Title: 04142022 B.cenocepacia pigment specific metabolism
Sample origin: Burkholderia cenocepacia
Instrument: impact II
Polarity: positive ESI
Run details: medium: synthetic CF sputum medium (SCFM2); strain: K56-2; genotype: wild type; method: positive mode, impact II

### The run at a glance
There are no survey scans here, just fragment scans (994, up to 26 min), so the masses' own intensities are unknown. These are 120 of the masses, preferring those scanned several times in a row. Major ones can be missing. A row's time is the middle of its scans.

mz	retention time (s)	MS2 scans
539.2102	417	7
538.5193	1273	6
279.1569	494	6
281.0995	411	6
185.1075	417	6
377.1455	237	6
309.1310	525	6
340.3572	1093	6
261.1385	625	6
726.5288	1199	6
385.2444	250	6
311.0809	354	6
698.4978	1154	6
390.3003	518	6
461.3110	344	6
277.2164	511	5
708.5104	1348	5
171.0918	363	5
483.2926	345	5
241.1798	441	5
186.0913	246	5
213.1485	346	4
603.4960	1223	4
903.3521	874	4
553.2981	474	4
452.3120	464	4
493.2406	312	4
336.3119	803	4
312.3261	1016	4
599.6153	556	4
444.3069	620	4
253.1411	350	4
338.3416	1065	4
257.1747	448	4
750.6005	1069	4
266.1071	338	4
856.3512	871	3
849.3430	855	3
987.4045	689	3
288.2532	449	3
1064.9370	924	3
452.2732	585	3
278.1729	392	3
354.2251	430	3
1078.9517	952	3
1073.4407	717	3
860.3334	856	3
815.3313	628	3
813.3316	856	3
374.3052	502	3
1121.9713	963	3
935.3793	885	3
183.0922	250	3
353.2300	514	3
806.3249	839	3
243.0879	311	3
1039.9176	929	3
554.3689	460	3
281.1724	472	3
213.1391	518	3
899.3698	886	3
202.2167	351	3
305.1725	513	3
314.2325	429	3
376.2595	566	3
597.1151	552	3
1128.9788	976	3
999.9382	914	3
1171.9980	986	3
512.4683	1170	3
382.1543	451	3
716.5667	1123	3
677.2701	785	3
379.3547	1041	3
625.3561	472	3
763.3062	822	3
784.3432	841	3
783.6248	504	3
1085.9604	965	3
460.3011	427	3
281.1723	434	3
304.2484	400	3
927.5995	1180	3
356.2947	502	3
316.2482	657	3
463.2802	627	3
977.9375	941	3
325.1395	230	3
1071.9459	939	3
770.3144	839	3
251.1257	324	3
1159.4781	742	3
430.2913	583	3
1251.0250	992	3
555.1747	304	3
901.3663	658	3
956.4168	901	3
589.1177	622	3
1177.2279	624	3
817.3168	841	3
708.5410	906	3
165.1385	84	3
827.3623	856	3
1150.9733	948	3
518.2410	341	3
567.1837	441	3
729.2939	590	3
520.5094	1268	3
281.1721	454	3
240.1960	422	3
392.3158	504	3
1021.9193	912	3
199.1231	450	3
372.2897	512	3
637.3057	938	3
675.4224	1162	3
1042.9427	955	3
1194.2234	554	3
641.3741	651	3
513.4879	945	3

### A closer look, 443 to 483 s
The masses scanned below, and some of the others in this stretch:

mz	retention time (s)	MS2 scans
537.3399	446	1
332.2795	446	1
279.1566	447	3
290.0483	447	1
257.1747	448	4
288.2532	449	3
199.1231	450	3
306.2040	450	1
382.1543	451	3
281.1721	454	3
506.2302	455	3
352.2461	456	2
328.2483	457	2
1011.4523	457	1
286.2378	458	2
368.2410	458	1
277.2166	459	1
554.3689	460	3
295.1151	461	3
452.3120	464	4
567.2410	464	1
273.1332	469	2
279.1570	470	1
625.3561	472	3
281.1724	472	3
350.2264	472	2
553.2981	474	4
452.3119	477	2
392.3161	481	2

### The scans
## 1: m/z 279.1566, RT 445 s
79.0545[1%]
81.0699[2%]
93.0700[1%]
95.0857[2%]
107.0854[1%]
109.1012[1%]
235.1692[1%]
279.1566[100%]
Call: C14H24NaO4+; most likely C14H24O4 as [M+Na]+. No structure assigned. (p = 0.84).
Assigned peaks:
m/z 279.1566 C14H24NaO4+ (precursor)
m/z 109.1012 C8H13+ (C6H11NaO4 lost)
m/z 107.0854 C8H11+ (C6H13NaO4 lost)
m/z 95.0857 C7H11+ (C7H13NaO4 lost)
m/z 93.0700 C7H9+ (C7H15NaO4 lost)
m/z 81.0699 C6H9+ (C8H15NaO4 lost)
m/z 79.0545 C6H7+

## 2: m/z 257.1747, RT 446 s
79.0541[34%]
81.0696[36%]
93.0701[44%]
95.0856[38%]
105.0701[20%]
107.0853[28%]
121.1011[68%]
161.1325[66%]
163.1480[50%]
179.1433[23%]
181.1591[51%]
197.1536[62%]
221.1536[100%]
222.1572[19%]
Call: Elutes with scan 1, and the two masses fit one molecule, C14H24O4, as [M+Na]+ there and [M+H]+ here. So this ion is probably C14H25O4+.
Assigned peaks:
m/z 221.1536 C14H21O2+ (2 H2O lost)
m/z 197.1536 C12H21O2+ (C2H4O2 lost)
m/z 181.1591 C12H21O+ (C2H4O3 lost)
m/z 179.1433 C12H19O+ (C2H6O3 lost)
m/z 163.1480 C12H19+ (C2H6O4 lost)
m/z 161.1325 C12H17+
m/z 121.1011 C9H13+ (C5H12O4 lost)
m/z 107.0853 C8H11+ (C6H14O4 lost)
m/z 105.0701 C8H9+
m/z 95.0856 C7H11+ (C7H14O4 lost)
m/z 93.0701 C7H9+ (C7H16O4 lost)
m/z 81.0696 C6H9+ (C8H16O4 lost)
m/z 79.0541 C6H7+ (C8H18O4 lost)

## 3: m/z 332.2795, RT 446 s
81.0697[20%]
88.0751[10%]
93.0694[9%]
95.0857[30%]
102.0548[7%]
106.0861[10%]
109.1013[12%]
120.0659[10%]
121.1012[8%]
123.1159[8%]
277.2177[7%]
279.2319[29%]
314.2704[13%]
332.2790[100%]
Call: Composition C18H38NO4+; not identified further. (p = 0.99).
Assigned peaks:
m/z 332.2790 C18H38NO4+ (precursor)
m/z 279.2319 C18H31O2+ (2 H2O + NH3 lost)
m/z 123.1159 C9H15+
m/z 121.1012 C9H13+
m/z 120.0659 C4H10NO3+
m/z 109.1013 C8H13+
m/z 106.0861 C4H12NO2+
m/z 102.0548 C4H8NO2+
m/z 95.0857 C7H11+
m/z 93.0694 C7H9+
m/z 88.0751 C4H10NO+
m/z 81.0697 C6H9+

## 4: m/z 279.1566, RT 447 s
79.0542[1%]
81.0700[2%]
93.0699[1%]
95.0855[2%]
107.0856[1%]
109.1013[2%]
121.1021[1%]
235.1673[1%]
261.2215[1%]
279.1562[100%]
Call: C14H24NaO4+; most likely C14H24O4 as [M+Na]+. No structure assigned. (p = 0.84).
Assigned peaks:
m/z 279.1562 C14H24NaO4+ (precursor)
m/z 235.1673 C13H24NaO2+ (CO2 lost)
m/z 121.1021 C9H13+ (C5H11NaO4 lost)
m/z 109.1013 C8H13+ (C6H11NaO4 lost)
m/z 107.0856 C8H11+ (C6H13NaO4 lost)
m/z 95.0855 C7H11+ (C7H13NaO4 lost)
m/z 93.0699 C7H9+ (C7H15NaO4 lost)
m/z 81.0700 C6H9+ (C8H15NaO4 lost)
m/z 79.0542 C6H7+

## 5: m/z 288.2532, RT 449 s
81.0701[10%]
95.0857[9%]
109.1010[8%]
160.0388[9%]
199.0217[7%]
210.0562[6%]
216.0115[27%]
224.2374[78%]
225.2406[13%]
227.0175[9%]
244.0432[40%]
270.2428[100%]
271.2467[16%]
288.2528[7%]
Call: Tentative composition C16H34NO3+. The call may need more than this one scan. (p = 0.73).
Assigned peaks:
m/z 288.2528 C16H34NO3+ (precursor)
m/z 270.2428 C16H32NO2+ (H2O lost)
m/z 224.2374 C15H30N+ (CH2O2 + H2O lost)
m/z 109.1010 C8H13+
m/z 95.0857 C7H11+
m/z 81.0701 C6H9+
Possible structures for C16H33NO3 [M+H]+ (probability):
Lauryl diethanolamide, CCCCCCCCCCCC(=O)N(CCO)CCO: 50%
not listed: 50%

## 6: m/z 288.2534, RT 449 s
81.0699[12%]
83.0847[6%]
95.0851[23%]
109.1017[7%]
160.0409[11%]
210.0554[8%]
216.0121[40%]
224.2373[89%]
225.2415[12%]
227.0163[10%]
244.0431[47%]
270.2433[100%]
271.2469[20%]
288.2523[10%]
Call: Tentative composition C16H34NO3+. The call may need more than this one scan. (p = 0.63).
Assigned peaks:
m/z 288.2523 C16H34NO3+ (precursor)
m/z 270.2433 C16H32NO2+ (H2O lost)
m/z 224.2373 C15H30N+ (CH2O2 + H2O lost)
m/z 109.1017 C8H13+
m/z 95.0851 C7H11+
m/z 83.0847 C6H11+
m/z 81.0699 C6H9+
Possible structures for C16H33NO3 [M+H]+ (probability):
Lauryl diethanolamide, CCCCCCCCCCCC(=O)N(CCO)CCO: 43%
not listed: 57%

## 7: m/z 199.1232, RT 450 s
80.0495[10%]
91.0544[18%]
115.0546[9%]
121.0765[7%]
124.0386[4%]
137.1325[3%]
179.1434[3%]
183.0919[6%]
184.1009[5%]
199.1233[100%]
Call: C13H15N2+; most likely C13H14N2 as [M+H]+. No structure assigned. (p = 0.92).
Assigned peaks:
m/z 199.1233 C13H15N2+ (precursor)
m/z 183.0919 C12H11N2+ (CH4 lost)
m/z 121.0765 C7H9N2+ (C6H6 lost)
m/z 115.0546 C9H7+ (C4H8N2 lost)
m/z 91.0544 C7H7+ (C6H8N2 lost)
m/z 80.0495 C5H6N+ (C8H9N lost)
Possible structures for C13H14N2 [M+H]+ (probability):
2-benzyl-3,5-dimethylpyrazine, Cc1cnc(Cc2ccccc2)c(C)n1: 7%
5-benzyl-2,3-dimethylpyrazine, Cc1ncc(Cc2ccccc2)nc1C: 3%
not listed: 90%

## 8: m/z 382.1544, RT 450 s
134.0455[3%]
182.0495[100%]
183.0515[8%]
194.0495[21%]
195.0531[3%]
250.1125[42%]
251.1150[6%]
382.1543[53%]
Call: Likely CSc1nc(NCC=C(C)C)c2ncn(C3OC(CO)C(O)C3O)c2n1 (C16H23N5O4S, [M+H]+). (p = 0.77). Class: Purine nucleosides.
Assigned peaks:
m/z 382.1543 C16H24N5O4S+ (precursor)
m/z 250.1125 C11H16N5S+ (C5H8O4 lost)
m/z 194.0495 C7H8N5S+ (C9H16O4 lost)
m/z 182.0495 C6H8N5S+
Possible structures for C16H23N5O4S [M+H]+ (probability):
CSc1nc(NCC=C(C)C)c2ncn(C3OC(CO)C(O)C3O)c2n1: 77%
not listed: 23%

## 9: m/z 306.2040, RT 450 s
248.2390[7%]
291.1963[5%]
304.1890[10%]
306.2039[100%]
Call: C16H29NNaO3+; most likely C16H29NO3 as [M+Na]+. No structure assigned.

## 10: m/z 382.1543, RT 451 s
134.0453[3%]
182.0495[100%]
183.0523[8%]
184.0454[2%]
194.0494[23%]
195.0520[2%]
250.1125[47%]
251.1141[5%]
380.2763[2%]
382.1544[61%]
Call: Likely CSc1nc(NCC=C(C)C)c2ncn(C3OC(CO)C(O)C3O)c2n1 (C16H23N5O4S, [M+H]+). (p = 0.74).
Assigned peaks:
m/z 382.1544 C16H24N5O4S+ (precursor)
m/z 250.1125 C11H16N5S+ (C5H8O4 lost)
m/z 194.0494 C7H8N5S+ (C9H16O4 lost)
m/z 182.0495 C6H8N5S+
Possible structures for C16H23N5O4S [M+H]+ (probability):
CSc1nc(NCC=C(C)C)c2ncn(C3OC(CO)C(O)C3O)c2n1: 74%
not listed: 26%

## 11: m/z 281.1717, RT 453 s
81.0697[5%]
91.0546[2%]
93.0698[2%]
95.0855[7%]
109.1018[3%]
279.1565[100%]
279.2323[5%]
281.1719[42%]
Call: C14H26NaO4+; most likely C14H26O4 as [M+Na]+. No structure assigned.

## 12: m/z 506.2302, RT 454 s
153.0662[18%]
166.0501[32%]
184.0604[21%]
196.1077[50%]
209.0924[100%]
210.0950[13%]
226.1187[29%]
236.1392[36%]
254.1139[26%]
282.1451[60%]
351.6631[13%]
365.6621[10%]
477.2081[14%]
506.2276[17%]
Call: Low-mass fragments fit 153.0662 C7H9N2O2+.

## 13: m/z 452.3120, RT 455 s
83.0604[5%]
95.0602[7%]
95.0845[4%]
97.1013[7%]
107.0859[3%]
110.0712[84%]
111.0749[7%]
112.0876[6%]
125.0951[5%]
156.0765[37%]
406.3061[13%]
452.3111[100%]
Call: C24H42N3O5+; most likely C24H41N3O5 as [M+H]+. No structure assigned. (p = 0.93).
Assigned peaks:
m/z 452.3111 C24H42N3O5+ (precursor)
m/z 406.3061 C23H40N3O3+ (CH2O2 lost)
m/z 156.0765 C6H10N3O2+
m/z 112.0876 C5H10N3+
m/z 110.0712 C5H8N3+
m/z 97.1013 C7H13+
m/z 95.0602 C5H7N2+
m/z 83.0604 C4H7N2+
Possible structures for C24H41N3O5 [M+H]+ (probability):
O=C(O)CCCCCCCCCCCCCCCCC(=O)NC(Cc1cnc[nH]1)C(=O)O (in silico): 12%
O=C(CCCCCCCC1OC1CCCCCCCCO)NC(Cc1cnc[nH]1)C(=O)O (in silico): 4%
not listed: 84%

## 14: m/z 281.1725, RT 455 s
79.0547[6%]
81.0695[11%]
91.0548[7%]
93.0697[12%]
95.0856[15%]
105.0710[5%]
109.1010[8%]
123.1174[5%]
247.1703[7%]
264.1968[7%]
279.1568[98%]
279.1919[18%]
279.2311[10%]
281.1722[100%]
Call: C14H26NaO4+; most likely C14H26O4 as [M+Na]+. No structure assigned.

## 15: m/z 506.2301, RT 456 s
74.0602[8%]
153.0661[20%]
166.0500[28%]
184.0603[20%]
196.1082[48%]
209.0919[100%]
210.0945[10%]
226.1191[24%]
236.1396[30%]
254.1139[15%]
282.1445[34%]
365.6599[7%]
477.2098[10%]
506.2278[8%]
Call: Low-mass fragments fit 153.0661 C7H9N2O2+, 74.0602 C3H8NO+.

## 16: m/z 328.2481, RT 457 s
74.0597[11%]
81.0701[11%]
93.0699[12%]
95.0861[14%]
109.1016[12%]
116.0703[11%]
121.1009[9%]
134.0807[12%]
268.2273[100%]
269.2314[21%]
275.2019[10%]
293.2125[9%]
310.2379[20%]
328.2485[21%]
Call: Composition C18H34NO4+; not identified further. (p = 0.99).
Assigned peaks:
m/z 328.2485 C18H34NO4+ (precursor)
m/z 310.2379 C18H32NO3+ (H2O lost)
m/z 268.2273 C16H30NO2+ (C2H4O2 lost)
m/z 134.0807 C5H12NO3+ (C13H22O lost)
m/z 121.1009 C9H13+
m/z 116.0703 C5H10NO2+
m/z 109.1016 C8H13+
m/z 95.0861 C7H11+
m/z 93.0699 C7H9+
m/z 81.0701 C6H9+
m/z 74.0597 C3H8NO+

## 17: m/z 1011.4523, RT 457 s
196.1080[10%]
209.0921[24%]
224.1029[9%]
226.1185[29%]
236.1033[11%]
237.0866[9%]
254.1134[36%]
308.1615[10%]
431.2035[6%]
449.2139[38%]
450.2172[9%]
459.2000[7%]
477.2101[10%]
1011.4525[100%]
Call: No annotation.

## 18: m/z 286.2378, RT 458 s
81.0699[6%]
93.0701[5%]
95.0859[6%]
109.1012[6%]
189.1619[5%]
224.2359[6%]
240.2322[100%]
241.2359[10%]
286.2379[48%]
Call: C16H32NO3+; most likely C16H31NO3 as [M+H]+. No structure assigned. (p = 0.97).
Assigned peaks:
m/z 286.2379 C16H32NO3+ (precursor)
m/z 240.2322 C15H30NO+ (CH2O2 lost)
m/z 109.1012 C8H13+ (C8H19NO3 lost)
m/z 95.0859 C7H11+ (C9H21NO3 lost)
m/z 93.0701 C7H9+
m/z 81.0699 C6H9+

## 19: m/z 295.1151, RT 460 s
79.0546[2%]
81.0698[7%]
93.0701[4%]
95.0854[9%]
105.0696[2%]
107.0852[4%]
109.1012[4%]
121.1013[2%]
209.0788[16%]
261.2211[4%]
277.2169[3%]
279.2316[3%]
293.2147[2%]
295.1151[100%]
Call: C13H20NaO6+; most likely C13H20O6 as [M+Na]+. No structure assigned. (p = 0.91).
Assigned peaks:
m/z 295.1151 C13H20NaO6+ (precursor)
m/z 209.0788 C9H14NaO4+ (C4H6O2 lost)
m/z 121.1013 C9H13+ (C4H7NaO6 lost)
m/z 109.1012 C8H13+ (C5H7NaO6 lost)
m/z 107.0852 C8H11+ (C5H9NaO6 lost)
m/z 105.0696 C8H9+ (C5H11NaO6 lost)
m/z 95.0854 C7H11+
m/z 93.0701 C7H9+
m/z 81.0698 C6H9+
m/z 79.0546 C6H7+

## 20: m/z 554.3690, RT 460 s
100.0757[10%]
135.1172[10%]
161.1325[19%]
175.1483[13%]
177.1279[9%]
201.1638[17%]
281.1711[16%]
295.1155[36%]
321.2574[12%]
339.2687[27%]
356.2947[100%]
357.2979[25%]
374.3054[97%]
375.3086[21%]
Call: C30H52NO8+; most likely C30H51NO8 as [M+H]+. No structure assigned. (p = 0.92).
Assigned peaks:
m/z 374.3054 C24H40NO2+ (C6H12O6 lost)
m/z 356.2947 C24H38NO+ (C6H14O7 lost)
m/z 201.1638 C15H21+
m/z 177.1279 C12H17O+
m/z 175.1483 C13H19+
m/z 161.1325 C12H17+
m/z 135.1172 C10H15+
m/z 100.0757 C5H10NO+

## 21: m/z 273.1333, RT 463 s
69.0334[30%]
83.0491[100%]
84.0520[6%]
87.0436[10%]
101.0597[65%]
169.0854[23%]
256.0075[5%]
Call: C13H21O6+; most likely C13H20O6 as [M+H]+. No structure assigned. (p = 0.73).
Assigned peaks:
m/z 169.0854 C9H13O3+ (C4H8O3 lost)
m/z 101.0597 C5H9O2+ (C8H12O4 lost)
m/z 87.0436 C4H7O2+ (C9H14O4 lost)
m/z 83.0491 C5H7O+ (C8H14O5 lost)
m/z 69.0334 C4H5O+
Possible structures for C13H20O6 [M+H]+ (probability):
CC1CCC(=O)OC(C)CC(=O)OC(C)CC(=O)O1 (in silico): 15%
CC1CC(=O)OC(CCCC2OC(=O)CC(C)O2)O1: 11%
CCC1CC(=O)OC(C)CC(=O)OC(C)CC(=O)O1: 5%
C=C(C)C(=O)OCC(CO)(CO)COC(=O)C(=C)C: 4%
not listed: 65%

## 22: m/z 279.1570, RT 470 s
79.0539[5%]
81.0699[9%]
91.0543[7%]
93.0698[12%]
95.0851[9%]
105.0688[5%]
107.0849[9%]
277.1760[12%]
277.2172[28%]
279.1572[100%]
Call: C14H24NaO4+; most likely C14H24O4 as [M+Na]+. No structure assigned. (p = 0.80).
Assigned peaks:
m/z 279.1572 C14H24NaO4+ (precursor)
m/z 107.0849 C8H11+ (C6H13NaO4 lost)
m/z 95.0851 C7H11+ (C7H13NaO4 lost)
m/z 93.0698 C7H9+ (C7H15NaO4 lost)
m/z 91.0543 C7H7+
m/z 81.0699 C6H9+ (C8H15NaO4 lost)
m/z 79.0539 C6H7+

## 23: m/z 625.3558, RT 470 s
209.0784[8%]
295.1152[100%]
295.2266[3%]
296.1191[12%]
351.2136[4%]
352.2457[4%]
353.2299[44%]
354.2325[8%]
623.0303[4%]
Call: Unknown.

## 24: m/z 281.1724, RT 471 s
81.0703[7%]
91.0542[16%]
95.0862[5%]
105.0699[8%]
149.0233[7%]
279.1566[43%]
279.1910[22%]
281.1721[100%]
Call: C14H26NaO4+; most likely C14H26O4 as [M+Na]+. No structure assigned.

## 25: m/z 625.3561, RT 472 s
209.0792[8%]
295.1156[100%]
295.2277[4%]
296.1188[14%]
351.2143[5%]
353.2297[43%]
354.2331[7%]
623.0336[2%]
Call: Unassigned.

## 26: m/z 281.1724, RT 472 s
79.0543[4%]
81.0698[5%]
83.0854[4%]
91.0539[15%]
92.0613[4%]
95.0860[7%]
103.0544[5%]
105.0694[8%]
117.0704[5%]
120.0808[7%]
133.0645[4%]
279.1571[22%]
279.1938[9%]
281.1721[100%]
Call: Low-mass fragments fit 120.0808 C8H10N+, 105.0694 C8H9+, 95.0860 C7H11+, 83.0854 C6H11+, 81.0698 C6H9+, 79.0543 C6H7+.

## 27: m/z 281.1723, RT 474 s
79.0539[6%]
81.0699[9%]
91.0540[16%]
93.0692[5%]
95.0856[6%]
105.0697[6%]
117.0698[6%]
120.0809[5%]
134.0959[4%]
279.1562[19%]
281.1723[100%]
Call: Low-mass fragments fit 120.0809 C8H10N+, 95.0856 C7H11+, 81.0699 C6H9+, 79.0539 C6H7+. Formula candidates: C14H26NaO4+, score 0.11.

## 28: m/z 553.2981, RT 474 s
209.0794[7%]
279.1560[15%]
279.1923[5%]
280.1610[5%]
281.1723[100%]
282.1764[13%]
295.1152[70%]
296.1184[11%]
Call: Unknown.

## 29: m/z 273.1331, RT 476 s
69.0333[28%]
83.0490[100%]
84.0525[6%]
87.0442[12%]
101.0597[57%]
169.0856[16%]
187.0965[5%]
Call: C13H21O6+; most likely C13H20O6 as [M+H]+. No structure assigned. (p = 0.81).
Assigned peaks:
m/z 187.0965 C9H15O4+ (C4H6O2 lost)
m/z 169.0856 C9H13O3+ (C4H8O3 lost)
m/z 101.0597 C5H9O2+ (C8H12O4 lost)
m/z 87.0442 C4H7O2+ (C9H14O4 lost)
m/z 83.0490 C5H7O+ (C8H14O5 lost)
m/z 69.0333 C4H5O+
Possible structures for C13H20O6 [M+H]+ (probability):
CC1CCC(=O)OC(C)CC(=O)OC(C)CC(=O)O1 (in silico): 16%
CCC1CC(=O)OC(C)CC(=O)OC(C)CC(=O)O1: 8%
not listed: 76%

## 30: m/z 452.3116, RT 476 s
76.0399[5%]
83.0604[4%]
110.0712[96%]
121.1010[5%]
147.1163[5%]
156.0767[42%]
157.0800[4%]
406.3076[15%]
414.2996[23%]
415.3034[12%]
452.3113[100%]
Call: C24H42N3O5+; most likely C24H41N3O5 as [M+H]+. No structure assigned. (p = 0.79).
Assigned peaks:
m/z 452.3113 C24H42N3O5+ (precursor)
m/z 406.3076 C23H40N3O3+ (CH2O2 lost)
m/z 156.0767 C6H10N3O2+
m/z 147.1163 C11H15+
m/z 121.1010 C9H13+
m/z 110.0712 C5H8N3+
m/z 83.0604 C4H7N2+
m/z 76.0399 C2H6NO2+
Possible structures for C24H41N3O5 [M+H]+ (probability):
O=C(O)CCCCCCCCCCCCCCCCC(=O)NC(Cc1cnc[nH]1)C(=O)O (in silico): 12%
O=C(CCCCCCCC1OC1CCCCCCCCO)NC(Cc1cnc[nH]1)C(=O)O (in silico): 7%
not listed: 81%

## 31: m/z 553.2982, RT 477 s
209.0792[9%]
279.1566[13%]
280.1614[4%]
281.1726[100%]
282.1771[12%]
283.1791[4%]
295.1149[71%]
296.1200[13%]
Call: Not annotated.

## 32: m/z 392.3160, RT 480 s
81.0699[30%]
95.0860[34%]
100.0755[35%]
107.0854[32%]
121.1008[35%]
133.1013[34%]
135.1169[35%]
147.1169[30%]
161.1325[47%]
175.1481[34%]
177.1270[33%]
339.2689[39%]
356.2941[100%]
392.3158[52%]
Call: Composition C24H42NO3+; not identified further. (p = 1.00). Class: Steroids and steroid derivatives.
Assigned peaks:
m/z 392.3158 C24H42NO3+ (precursor)
m/z 356.2941 C24H38NO+ (2 H2O lost)
m/z 339.2689 C24H35O+ (2 H2O + NH3 lost)
m/z 177.1270 C12H17O+
m/z 175.1481 C13H19+
m/z 161.1325 C12H17+
m/z 147.1169 C11H15+
m/z 135.1169 C10H15+
m/z 133.1013 C10H13+
m/z 121.1008 C9H13+
m/z 107.0854 C8H11+
m/z 100.0755 C5H10NO+
m/z 95.0860 C7H11+
m/z 81.0699 C6H9+

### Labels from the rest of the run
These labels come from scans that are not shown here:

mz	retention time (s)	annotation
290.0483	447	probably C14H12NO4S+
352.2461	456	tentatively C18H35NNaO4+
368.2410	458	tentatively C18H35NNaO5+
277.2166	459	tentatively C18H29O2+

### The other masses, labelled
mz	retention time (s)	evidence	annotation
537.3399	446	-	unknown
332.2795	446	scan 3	C18H38NO4+
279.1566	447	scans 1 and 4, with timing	probably [M+Na]+ of the molecule that gives 257.1747 (C14H24O4)
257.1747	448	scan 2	probably C14H24O4 [M+H]+
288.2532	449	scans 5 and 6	tentatively C16H34NO3+
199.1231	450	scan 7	probably C13H14N2 [M+H]+
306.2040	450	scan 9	probably C16H29NO3 [M+Na]+
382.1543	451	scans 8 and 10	likely CSc1nc(NCC=C(C)C)c2ncn(C3OC(CO)C(O)C3O)c2n1, C16H23N5O4S [M+H]+
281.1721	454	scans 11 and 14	probably C14H26O4 [M+Na]+
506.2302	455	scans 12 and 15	unknown
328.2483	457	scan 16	C18H34NO4+
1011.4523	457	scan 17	unknown
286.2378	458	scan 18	probably C16H31NO3 [M+H]+
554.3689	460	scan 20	probably C30H51NO8 [M+H]+
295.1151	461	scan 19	probably C13H20O6 [M+Na]+
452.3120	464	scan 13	probably C24H41N3O5 [M+H]+
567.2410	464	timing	probably [2M+Na]+ of the molecule that gives 295.1151 (C13H20O6)
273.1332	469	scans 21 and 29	probably C13H20O6 [M+H]+
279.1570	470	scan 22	probably C14H24O4 [M+Na]+
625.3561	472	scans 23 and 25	unknown
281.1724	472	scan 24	probably C14H26O4 [M+Na]+
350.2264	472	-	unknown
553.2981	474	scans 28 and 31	unknown
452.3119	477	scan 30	probably C24H41N3O5 [M+H]+
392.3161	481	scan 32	C24H42NO3+

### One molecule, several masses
- At 448 s, 2 masses probably come from one molecule, C14H24O4: 257.1747 [M+H]+ and 279.1566 [M+Na]+.
- At 461 s, 2 masses probably come from one molecule, C13H20O6: 295.1151 [M+Na]+ and 567.2410 [2M+Na]+.